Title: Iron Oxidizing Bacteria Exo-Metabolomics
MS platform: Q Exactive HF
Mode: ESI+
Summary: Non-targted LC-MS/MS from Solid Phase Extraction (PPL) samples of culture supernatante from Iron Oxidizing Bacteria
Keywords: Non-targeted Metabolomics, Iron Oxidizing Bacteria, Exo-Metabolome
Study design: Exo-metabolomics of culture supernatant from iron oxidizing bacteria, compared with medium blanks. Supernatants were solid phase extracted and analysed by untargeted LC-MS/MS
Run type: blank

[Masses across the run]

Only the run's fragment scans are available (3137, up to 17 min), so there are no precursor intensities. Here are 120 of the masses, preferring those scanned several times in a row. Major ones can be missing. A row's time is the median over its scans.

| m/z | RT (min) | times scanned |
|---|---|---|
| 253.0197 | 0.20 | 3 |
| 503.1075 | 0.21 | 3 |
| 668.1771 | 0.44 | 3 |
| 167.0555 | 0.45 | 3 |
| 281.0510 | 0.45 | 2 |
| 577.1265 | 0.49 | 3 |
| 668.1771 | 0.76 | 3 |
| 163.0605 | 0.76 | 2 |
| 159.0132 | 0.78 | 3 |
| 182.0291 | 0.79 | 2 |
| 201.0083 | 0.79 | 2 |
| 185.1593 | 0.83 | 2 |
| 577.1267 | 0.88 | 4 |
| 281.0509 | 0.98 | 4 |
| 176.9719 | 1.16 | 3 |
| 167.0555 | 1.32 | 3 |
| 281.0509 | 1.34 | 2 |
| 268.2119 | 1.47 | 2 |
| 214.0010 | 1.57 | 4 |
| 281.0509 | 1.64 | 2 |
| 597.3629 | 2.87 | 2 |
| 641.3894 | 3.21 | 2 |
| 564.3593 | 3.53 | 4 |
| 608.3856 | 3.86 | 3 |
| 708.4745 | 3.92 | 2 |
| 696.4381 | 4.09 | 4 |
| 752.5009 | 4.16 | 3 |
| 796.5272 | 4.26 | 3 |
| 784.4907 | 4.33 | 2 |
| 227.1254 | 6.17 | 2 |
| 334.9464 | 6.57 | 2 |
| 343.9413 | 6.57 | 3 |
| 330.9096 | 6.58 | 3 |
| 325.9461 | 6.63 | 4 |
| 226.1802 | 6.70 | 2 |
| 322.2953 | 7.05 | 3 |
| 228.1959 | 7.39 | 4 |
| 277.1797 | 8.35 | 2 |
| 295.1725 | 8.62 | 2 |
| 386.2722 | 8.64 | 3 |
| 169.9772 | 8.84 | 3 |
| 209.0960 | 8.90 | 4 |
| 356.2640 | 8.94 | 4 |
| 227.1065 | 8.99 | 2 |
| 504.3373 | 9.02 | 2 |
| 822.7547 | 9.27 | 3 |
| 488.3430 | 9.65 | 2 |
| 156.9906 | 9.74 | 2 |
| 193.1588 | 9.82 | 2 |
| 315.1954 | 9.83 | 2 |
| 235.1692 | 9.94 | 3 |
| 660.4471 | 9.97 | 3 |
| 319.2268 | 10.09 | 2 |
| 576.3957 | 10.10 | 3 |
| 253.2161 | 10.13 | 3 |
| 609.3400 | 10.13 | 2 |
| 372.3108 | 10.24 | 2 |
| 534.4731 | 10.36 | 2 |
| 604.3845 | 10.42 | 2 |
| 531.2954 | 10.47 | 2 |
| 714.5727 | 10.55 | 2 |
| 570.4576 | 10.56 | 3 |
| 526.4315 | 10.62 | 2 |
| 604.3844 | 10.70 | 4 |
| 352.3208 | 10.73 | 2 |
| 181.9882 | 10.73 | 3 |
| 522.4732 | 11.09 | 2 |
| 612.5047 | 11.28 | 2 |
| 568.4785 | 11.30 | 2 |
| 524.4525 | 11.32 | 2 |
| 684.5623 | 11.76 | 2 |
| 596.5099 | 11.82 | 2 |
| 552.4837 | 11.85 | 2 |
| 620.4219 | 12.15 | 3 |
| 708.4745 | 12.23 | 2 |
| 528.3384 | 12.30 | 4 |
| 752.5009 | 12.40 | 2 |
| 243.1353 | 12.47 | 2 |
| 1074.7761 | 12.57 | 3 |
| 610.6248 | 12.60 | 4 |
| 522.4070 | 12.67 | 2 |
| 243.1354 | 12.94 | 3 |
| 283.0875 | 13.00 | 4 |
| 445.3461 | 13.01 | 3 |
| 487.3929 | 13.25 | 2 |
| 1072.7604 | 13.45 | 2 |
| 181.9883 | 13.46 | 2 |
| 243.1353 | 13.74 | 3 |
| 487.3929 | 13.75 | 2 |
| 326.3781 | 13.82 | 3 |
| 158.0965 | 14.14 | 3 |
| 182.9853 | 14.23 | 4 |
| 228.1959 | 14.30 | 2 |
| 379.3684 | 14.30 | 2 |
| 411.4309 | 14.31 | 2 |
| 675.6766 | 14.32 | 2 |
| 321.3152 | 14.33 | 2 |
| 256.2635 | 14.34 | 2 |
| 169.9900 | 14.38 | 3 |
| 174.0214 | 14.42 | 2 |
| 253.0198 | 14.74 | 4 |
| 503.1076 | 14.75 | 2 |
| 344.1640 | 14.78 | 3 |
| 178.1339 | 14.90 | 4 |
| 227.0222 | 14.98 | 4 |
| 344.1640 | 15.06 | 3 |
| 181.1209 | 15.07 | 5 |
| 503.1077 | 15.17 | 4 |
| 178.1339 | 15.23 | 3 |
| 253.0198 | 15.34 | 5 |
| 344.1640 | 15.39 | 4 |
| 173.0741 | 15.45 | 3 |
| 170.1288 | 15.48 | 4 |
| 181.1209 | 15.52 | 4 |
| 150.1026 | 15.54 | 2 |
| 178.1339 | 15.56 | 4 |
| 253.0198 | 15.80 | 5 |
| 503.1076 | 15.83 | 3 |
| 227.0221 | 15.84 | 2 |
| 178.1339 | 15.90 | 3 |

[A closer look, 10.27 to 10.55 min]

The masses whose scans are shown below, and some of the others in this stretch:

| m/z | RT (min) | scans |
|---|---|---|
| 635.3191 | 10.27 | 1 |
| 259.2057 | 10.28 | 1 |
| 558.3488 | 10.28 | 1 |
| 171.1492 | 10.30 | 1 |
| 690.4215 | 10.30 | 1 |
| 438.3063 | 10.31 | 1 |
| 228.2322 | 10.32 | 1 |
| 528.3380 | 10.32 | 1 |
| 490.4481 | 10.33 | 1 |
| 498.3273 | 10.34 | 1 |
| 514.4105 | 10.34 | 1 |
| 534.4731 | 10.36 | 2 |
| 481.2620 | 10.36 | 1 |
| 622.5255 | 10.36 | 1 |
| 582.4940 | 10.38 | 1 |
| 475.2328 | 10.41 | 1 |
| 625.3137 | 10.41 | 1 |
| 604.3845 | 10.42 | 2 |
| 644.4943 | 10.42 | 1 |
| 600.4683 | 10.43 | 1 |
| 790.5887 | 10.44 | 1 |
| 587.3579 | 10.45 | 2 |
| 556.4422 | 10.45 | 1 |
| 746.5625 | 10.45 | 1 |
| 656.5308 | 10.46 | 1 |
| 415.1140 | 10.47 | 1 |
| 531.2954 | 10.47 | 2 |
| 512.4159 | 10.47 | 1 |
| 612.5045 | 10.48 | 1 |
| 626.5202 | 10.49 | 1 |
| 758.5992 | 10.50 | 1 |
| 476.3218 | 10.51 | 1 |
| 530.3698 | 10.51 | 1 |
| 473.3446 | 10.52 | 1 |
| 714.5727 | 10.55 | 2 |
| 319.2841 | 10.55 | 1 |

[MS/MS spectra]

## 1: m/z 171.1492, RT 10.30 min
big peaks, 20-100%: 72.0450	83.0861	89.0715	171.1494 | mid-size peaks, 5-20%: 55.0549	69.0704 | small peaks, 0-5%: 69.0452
Ion C9H19N2O+, likely [M+H]+ of C9H18N2O; structure open.
Ranked candidates for C9H18N2O [M+H]+:
- 3-Cyclohexyl-1,1-dimethylurea, CN(C)C(=O)NC1CCCCC1: 14%
- other: 86%
Peak formulas, by exact mass:
- 171.1494 = precursor
- 89.0715 = C3H9N2O+ loss of C6H10
- 83.0861 = C6H11+ loss of C3H8N2O
- 72.0450 = C3H6NO+ loss of C6H13N
- 69.0704 = C5H9+
- 55.0549 = C4H7+

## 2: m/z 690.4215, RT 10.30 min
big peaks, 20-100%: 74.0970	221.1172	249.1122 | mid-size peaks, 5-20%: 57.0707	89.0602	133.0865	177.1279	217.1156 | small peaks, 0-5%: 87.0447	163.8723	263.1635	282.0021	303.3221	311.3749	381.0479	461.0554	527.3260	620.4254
Low-mass fragments fit 133.0865 C6H13O3+, 89.0602 C4H9O2+, 74.0970 C4H12N+. No confident formula. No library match.

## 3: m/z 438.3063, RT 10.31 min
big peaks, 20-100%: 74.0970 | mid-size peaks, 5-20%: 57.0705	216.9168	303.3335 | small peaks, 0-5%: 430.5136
Low-mass fragments fit 74.0970 C4H12N+, 57.0705 C4H9+. Formula candidates: C21H44NO8+, score 0.45. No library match.

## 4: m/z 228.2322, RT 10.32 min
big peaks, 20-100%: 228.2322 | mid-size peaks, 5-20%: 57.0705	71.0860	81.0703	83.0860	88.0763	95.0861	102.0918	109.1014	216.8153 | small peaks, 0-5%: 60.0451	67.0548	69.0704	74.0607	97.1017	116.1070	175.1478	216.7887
[M+H]+ of C14H29NO; a weak lead is Tetradecanamide, CCCCCCCCCCCCCC(N)=O or something close to it.
Peak formulas, by exact mass:
- 228.2322 = precursor
- 116.1070 = C6H14NO+
- 109.1014 = C8H13+
- 102.0918 = C5H12NO+
- 97.1017 = C7H13+
- 95.0861 = C7H11+
- 88.0763 = C4H10NO+
- 83.0860 = C6H11+
- 81.0703 = C6H9+
- 74.0607 = C3H8NO+
- 71.0860 = C5H11+
- 69.0704 = C5H9+
- 67.0548 = C5H7+
- 60.0451 = C2H6NO+
- 57.0705 = C4H9+

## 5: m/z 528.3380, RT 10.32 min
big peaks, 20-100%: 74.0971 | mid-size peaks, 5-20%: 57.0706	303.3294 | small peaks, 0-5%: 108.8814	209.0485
Low-mass fragments fit 74.0971 C4H12N+. Formula candidates: C24H50NO11+, score 0.41. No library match.

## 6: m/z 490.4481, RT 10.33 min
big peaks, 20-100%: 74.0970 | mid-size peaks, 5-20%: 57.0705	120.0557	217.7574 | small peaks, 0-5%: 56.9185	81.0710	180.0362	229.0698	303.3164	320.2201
Low-mass fragments fit 120.0557 C6H6N3+, 74.0970 C4H12N+, 57.0705 C4H9+. Formula candidates: C28H60NO5+, score 0.27. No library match.

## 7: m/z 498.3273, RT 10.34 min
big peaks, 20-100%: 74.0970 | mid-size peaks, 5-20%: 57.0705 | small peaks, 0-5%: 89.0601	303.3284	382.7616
Low-mass fragments fit 74.0970 C4H12N+, 57.0705 C4H9+. Formula candidates: C23H48NO10+, score 0.68. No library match.

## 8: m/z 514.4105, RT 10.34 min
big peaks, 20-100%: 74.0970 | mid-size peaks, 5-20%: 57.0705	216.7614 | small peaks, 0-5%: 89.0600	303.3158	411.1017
Formula candidates: C29H56NO6+, score 0.74. Assuming C29H56NO6+: assigned ions: 74.0970 C4H12N+, 57.0705 C4H9+. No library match.

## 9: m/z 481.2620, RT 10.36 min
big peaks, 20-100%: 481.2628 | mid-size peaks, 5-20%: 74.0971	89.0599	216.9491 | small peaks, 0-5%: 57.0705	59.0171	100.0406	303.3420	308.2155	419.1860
Low-mass fragments fit 89.0599 C4H9O2+, 74.0971 C4H12N+, 57.0705 C4H9+. No confident formula. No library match.

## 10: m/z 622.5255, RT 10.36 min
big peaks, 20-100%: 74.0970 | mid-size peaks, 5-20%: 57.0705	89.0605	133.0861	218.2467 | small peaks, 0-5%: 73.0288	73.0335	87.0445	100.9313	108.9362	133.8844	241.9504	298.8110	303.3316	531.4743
Low-mass fragments fit 133.0861 C6H13O3+, 89.0605 C4H9O2+, 74.0970 C4H12N+, 57.0705 C4H9+. Formula candidates: C34H72NO8+, score 0.84. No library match.

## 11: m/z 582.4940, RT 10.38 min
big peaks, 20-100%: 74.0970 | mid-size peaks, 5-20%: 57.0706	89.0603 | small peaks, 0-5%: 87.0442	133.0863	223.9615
Ion formula probably C31H68NO8+.
Peak formulas, by exact mass:
- 57.0706 = C4H9+

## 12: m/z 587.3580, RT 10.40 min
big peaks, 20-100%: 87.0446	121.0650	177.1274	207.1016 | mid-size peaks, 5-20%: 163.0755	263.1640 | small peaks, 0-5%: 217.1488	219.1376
[M+H]+ of C34H50O8; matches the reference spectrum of Cc1cc(CCC(=O)OCCOCCOCCOC(=O)CCc2cc(C)c(O)c(C(C)(C)C)c2)cc(C(C)(C)C)c1O.
Peak formulas, by exact mass:
- 207.1016 = C12H15O3+
- 177.1274 = C12H17O+ (*Cc1cc(C)c(O)c(C(C)(C)C)c1)
- 163.0755 = C10H11O2+
- 121.0650 = C8H9O+
- 87.0446 = C4H7O2+

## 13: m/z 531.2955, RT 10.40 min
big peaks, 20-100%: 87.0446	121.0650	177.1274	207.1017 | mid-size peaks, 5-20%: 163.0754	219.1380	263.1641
Likely Cc1cc(CCC(=O)OCCOCCOCCOC(=O)CCc2cc(C)c(O)c(C(C)(C)C)c2)ccc1O (C30H42O8, [M+H]+).
Ranked candidates for C30H42O8 [M+H]+:
- Cc1cc(CCC(=O)OCCOCCOCCOC(=O)CCc2cc(C)c(O)c(C(C)(C)C)c2)ccc1O: 72%
- other: 28%
Peak formulas, by exact mass:
- 263.1641 = C16H23O3+ (*CCOC(=O)CCc1cc(C)c(O)c(C(C)(C)C)c1)
- 219.1380 = C14H19O2+ (*C(=O)CCc1cc(C)c(O)c(C(C)(C)C)c1)
- 207.1017 = C12H15O3+ (*CCOC(=O)CCc1ccc(O)c(C)c1)
- 177.1274 = C12H17O+ (*Cc1cc(C)c(O)c(C(C)(C)C)c1)
- 163.0754 = C10H11O2+ (*C(=O)CCc1ccc(O)c(C)c1)
- 121.0650 = C8H9O+ (*Cc1ccc(O)c(C)c1)
- 87.0446 = C4H7O2+

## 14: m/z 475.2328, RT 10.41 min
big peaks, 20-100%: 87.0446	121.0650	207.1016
Ion formula probably C26H35O8+.
Ranked candidates for C26H34O8 [M+H]+:
- Cc1cc(CCC(=O)OCCOCCOCCOC(=O)CCc2ccc(O)c(C)c2)ccc1O: 23%
- COc1ccc(CCC(=O)OCCOCCOCCOC(=O)CCc2ccc(OC)cc2)cc1 (in silico): 5%
- other: 72%
Peak formulas, by exact mass:
- 207.1016 = C12H15O3+
- 121.0650 = C8H9O+
- 87.0446 = C4H7O2+

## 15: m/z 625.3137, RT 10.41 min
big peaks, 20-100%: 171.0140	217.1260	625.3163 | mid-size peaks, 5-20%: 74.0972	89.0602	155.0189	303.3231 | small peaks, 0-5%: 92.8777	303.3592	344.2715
Appears at about the same time as scan 12, and together they fit one molecule, C34H50O8, as [M+H]+ there and [M+K]+ here. So this ion is probably C34H50KO8+.

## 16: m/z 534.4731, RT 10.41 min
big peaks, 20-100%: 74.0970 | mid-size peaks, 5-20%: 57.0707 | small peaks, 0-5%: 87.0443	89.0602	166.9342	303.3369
Low-mass fragments fit 74.0970 C4H12N+. Formula candidates: C30H64NO6+, score 0.70. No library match.

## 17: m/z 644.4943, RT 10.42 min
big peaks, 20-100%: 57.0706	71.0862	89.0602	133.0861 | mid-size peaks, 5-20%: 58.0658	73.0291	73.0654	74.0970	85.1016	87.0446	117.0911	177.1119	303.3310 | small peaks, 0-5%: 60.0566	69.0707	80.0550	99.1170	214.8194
[M+NH4]+ of C32H66O11; a weak lead is CCCCCCCCCCCCOCCOCCOCCOCCOCCOCCOCCOCCOCCOCCO or something close to it.
Peak formulas, by exact mass:
- 177.1119 = C8H17O4+
- 133.0861 = C6H13O3+
- 117.0911 = C6H13O2+
- 99.1170 = C7H15+
- 89.0602 = C4H9O2+
- 87.0446 = C4H7O2+
- 85.1016 = C6H13+
- 73.0654 = C4H9O+
- 73.0291 = C3H5O2+
- 71.0862 = C5H11+
- 57.0706 = C4H9+

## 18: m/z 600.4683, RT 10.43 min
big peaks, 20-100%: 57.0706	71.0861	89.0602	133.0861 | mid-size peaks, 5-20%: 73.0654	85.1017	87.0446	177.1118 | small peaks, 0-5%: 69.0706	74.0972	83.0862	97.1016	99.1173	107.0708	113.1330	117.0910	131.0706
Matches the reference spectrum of Polidocanol. Formula C30H62O10, ion [M+NH4]+, structure CCCCCCCCCCCCOCCOCCOCCOCCOCCOCCOCCOCCOCCO. The spectrum does not place double bonds or branches.
Peak formulas, by exact mass:
- 177.1118 = C8H17O4+
- 133.0861 = C6H13O3+
- 131.0706 = C6H11O3+
- 117.0910 = C6H13O2+
- 113.1330 = C8H17+
- 107.0708 = C4H11O3+
- 99.1173 = C7H15+
- 97.1016 = C7H13+
- 89.0602 = C4H9O2+
- 87.0446 = C4H7O2+
- 85.1017 = C6H13+
- 83.0862 = C6H11+
- 73.0654 = C4H9O+
- 71.0861 = C5H11+
- 69.0706 = C5H9+
- 57.0706 = C4H9+

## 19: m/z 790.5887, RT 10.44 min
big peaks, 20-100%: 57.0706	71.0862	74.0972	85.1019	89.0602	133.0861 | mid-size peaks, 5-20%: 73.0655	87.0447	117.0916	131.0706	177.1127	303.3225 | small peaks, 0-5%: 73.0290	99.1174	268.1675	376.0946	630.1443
The ion is C39H84NO14+.
Peak formulas, by exact mass:
- 177.1127 = C8H17O4+
- 133.0861 = C6H13O3+
- 131.0706 = C6H11O3+
- 117.0916 = C6H13O2+
- 99.1174 = C7H15+
- 89.0602 = C4H9O2+
- 87.0447 = C4H7O2+
- 85.1019 = C6H13+
- 73.0655 = C4H9O+
- 73.0290 = C3H5O2+
- 71.0862 = C5H11+
- 57.0706 = C4H9+

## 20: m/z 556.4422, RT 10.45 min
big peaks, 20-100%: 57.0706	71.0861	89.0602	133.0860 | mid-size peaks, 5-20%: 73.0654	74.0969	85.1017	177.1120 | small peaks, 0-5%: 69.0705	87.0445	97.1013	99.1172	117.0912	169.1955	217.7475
[M+NH4]+ of C28H58O9; probably Octaethylene glycol monododecyl ether, CCCCCCCCCCCCOCCOCCOCCOCCOCCOCCOCCOCCO or a near isomer. Class: Organooxygen compounds.
Peak formulas, by exact mass:
- 177.1120 = C8H17O4+
- 133.0860 = C6H13O3+
- 117.0912 = C6H13O2+
- 89.0602 = C4H9O2+
- 87.0445 = C4H7O2+
- 85.1017 = C6H13+
- 73.0654 = C4H9O+
- 71.0861 = C5H11+
- 57.0706 = C4H9+

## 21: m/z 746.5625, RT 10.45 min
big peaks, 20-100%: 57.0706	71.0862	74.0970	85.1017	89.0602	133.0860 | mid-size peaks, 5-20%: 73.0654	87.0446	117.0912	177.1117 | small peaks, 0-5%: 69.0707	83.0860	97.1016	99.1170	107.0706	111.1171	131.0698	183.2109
The ion is C37H80NO13+.
Peak formulas, by exact mass:
- 133.0860 = C6H13O3+
- 117.0912 = C6H13O2+
- 89.0602 = C4H9O2+
- 87.0446 = C4H7O2+
- 85.1017 = C6H13+
- 73.0654 = C4H9O+
- 71.0862 = C5H11+
- 69.0707 = C5H9+
- 57.0706 = C4H9+

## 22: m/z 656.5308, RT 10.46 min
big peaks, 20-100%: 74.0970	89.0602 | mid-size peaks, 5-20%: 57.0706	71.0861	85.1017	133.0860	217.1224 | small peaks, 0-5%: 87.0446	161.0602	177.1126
Ion formula probably C34H74NO10+. The call may need more than this one scan.
Peak formulas, by exact mass:
- 217.1224 = C14H17O2+
- 85.1017 = C6H13+
- 71.0861 = C5H11+
- 57.0706 = C4H9+

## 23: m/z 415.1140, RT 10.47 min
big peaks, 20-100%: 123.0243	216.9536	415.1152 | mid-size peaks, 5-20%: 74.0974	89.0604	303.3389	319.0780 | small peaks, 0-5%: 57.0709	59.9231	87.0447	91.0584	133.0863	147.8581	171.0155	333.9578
Ion C26H17F2O3+, likely [M+H]+ of C26H16F2O3; structure open.
Peak formulas, by exact mass:
- 415.1152 = precursor
- 319.0780 = C20H12FO3+ loss of C6H5F

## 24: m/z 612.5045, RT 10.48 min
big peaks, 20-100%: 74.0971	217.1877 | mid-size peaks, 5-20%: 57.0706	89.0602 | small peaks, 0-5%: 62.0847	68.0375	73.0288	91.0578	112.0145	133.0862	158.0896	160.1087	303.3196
Ion formula probably C32H70NO9+. The call may need more than this one scan.
Peak formulas, by exact mass:
- 57.0706 = C4H9+

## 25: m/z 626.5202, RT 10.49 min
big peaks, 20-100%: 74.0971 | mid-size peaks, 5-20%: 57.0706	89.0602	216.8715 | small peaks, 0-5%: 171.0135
Low-mass fragments fit 89.0602 C4H9O2+, 74.0971 C4H12N+, 57.0706 C4H9+. No confident formula. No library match.

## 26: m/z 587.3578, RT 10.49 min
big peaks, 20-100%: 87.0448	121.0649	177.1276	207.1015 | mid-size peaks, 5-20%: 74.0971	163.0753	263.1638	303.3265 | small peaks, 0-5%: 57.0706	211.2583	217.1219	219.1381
C34H50O8, [M+H]+, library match (level 2). SMILES Cc1cc(CCC(=O)OCCOCCOCCOC(=O)CCc2cc(C)c(O)c(C(C)(C)C)c2)cc(C(C)(C)C)c1O.
Peak formulas, by exact mass:
- 219.1381 = C14H19O2+ (*C(=O)CCc1cc(C)c(O)c(C(C)(C)C)c1)
- 207.1015 = C12H15O3+
- 177.1276 = C12H17O+ (*Cc1cc(C)c(O)c(C(C)(C)C)c1)
- 163.0753 = C10H11O2+
- 121.0649 = C8H9O+
- 87.0448 = C4H7O2+

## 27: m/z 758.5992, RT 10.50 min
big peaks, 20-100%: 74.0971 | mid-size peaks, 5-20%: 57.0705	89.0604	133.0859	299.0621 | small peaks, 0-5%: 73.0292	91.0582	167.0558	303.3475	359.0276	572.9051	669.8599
Low-mass fragments fit 133.0859 C6H13O3+, 89.0604 C4H9O2+, 74.0971 C4H12N+, 57.0705 C4H9+. No confident formula. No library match.

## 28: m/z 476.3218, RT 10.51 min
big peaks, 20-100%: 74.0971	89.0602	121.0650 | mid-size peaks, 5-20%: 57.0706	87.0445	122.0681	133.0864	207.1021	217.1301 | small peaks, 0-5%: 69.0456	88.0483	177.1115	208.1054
Low-mass fragments fit 133.0864 C6H13O3+, 121.0650 C8H9O+, 89.0602 C4H9O2+, 87.0445 C4H7O2+, 74.0971 C4H12N+, 57.0706 C4H9+. No confident formula. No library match.

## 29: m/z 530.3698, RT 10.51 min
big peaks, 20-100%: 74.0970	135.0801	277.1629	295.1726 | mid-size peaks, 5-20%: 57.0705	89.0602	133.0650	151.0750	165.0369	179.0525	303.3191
Low-mass fragments fit 89.0602 C4H9O2+, 74.0970 C4H12N+, 57.0705 C4H9+. No confident formula. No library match.

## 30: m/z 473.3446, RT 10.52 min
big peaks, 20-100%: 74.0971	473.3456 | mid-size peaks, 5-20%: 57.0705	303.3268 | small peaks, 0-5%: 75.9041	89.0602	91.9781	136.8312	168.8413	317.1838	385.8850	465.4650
Ion formula probably C24H50NaO7+. This ion alone may not settle the call.

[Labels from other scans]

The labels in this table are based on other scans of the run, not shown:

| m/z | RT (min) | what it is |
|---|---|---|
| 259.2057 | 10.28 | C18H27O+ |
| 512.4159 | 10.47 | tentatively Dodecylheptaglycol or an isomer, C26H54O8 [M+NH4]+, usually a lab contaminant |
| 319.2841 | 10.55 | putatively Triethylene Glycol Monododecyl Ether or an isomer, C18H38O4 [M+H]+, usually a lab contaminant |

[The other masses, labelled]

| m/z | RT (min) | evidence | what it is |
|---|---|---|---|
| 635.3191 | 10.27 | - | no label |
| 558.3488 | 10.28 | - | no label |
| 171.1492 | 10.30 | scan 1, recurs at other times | probably C9H18N2O [M+H]+ (perhaps background, or a peak's tail) |
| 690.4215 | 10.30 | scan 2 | no label |
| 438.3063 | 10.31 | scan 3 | no label |
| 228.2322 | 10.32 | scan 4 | tentatively Tetradecanamide or an isomer, C14H29NO [M+H]+, usually a lab contaminant |
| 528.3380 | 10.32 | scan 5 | no label |
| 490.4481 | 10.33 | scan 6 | no label |
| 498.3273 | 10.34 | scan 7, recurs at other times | no label (perhaps background, or a peak's tail) |
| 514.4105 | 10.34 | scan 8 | no label |
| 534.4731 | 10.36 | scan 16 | no label |
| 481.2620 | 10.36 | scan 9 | no label |
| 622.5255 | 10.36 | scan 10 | no label |
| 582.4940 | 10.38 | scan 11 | tentatively C31H68NO8+ |
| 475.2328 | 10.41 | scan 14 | tentatively C26H35O8+ |
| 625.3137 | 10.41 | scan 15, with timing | probably [M+K]+ of the molecule that gives 587.3579 (C34H50O8), usually a lab contaminant |
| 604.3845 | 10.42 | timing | probably [M+NH4]+ of the molecule that gives 587.3579 (C34H50O8), usually a lab contaminant |
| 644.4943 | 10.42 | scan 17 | tentatively CCCCCCCCCCCCOCCOCCOCCOCCOCCOCCOCCOCCOCCOCCO or an isomer, C32H66O11 [M+NH4]+, usually a lab contaminant |
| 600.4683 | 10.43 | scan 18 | putatively Polidocanol or an isomer, C30H62O10 [M+NH4]+, usually a lab contaminant |
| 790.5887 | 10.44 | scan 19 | C39H84NO14+ |
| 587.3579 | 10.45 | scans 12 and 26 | putatively Cc1cc(CCC(=O)OCCOCCOCCOC(=O)CCc2cc(C)c(O)c(C(C)(C)C)c2)cc(C(C)(C)C)c1O, C34H50O8 [M+H]+, usually a lab contaminant |
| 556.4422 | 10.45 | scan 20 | likely Octaethylene glycol monododecyl ether or an isomer, C28H58O9 [M+NH4]+, usually a lab contaminant |
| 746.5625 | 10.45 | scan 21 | C37H80NO13+ |
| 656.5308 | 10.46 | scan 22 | tentatively C34H74NO10+ |
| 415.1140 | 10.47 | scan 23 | probably C26H16F2O3 [M+H]+ |
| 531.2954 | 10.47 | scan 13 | likely Cc1cc(CCC(=O)OCCOCCOCCOC(=O)CCc2cc(C)c(O)c(C(C)(C)C)c2)ccc1O, C30H42O8 [M+H]+, usually a lab contaminant |
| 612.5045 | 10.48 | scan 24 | tentatively C32H70NO9+ |
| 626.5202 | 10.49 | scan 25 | no label |
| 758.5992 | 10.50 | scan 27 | no label |
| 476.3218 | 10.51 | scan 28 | no label |
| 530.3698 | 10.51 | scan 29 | no label |
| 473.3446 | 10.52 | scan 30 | tentatively C24H50NaO7+ |
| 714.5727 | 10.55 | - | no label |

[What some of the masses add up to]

- At 10.45 min, 3 masses probably come from one molecule, putatively Cc1cc(CCC(=O)OCCOCCOCCOC(=O)CCc2cc(C)c(O)c(C(C)(C)C)c2)cc(C(C)(C)C)c1O (C34H50O8), usually a lab contaminant: 587.3579 [M+H]+, 604.3845 [M+NH4]+ and 625.3137 [M+K]+.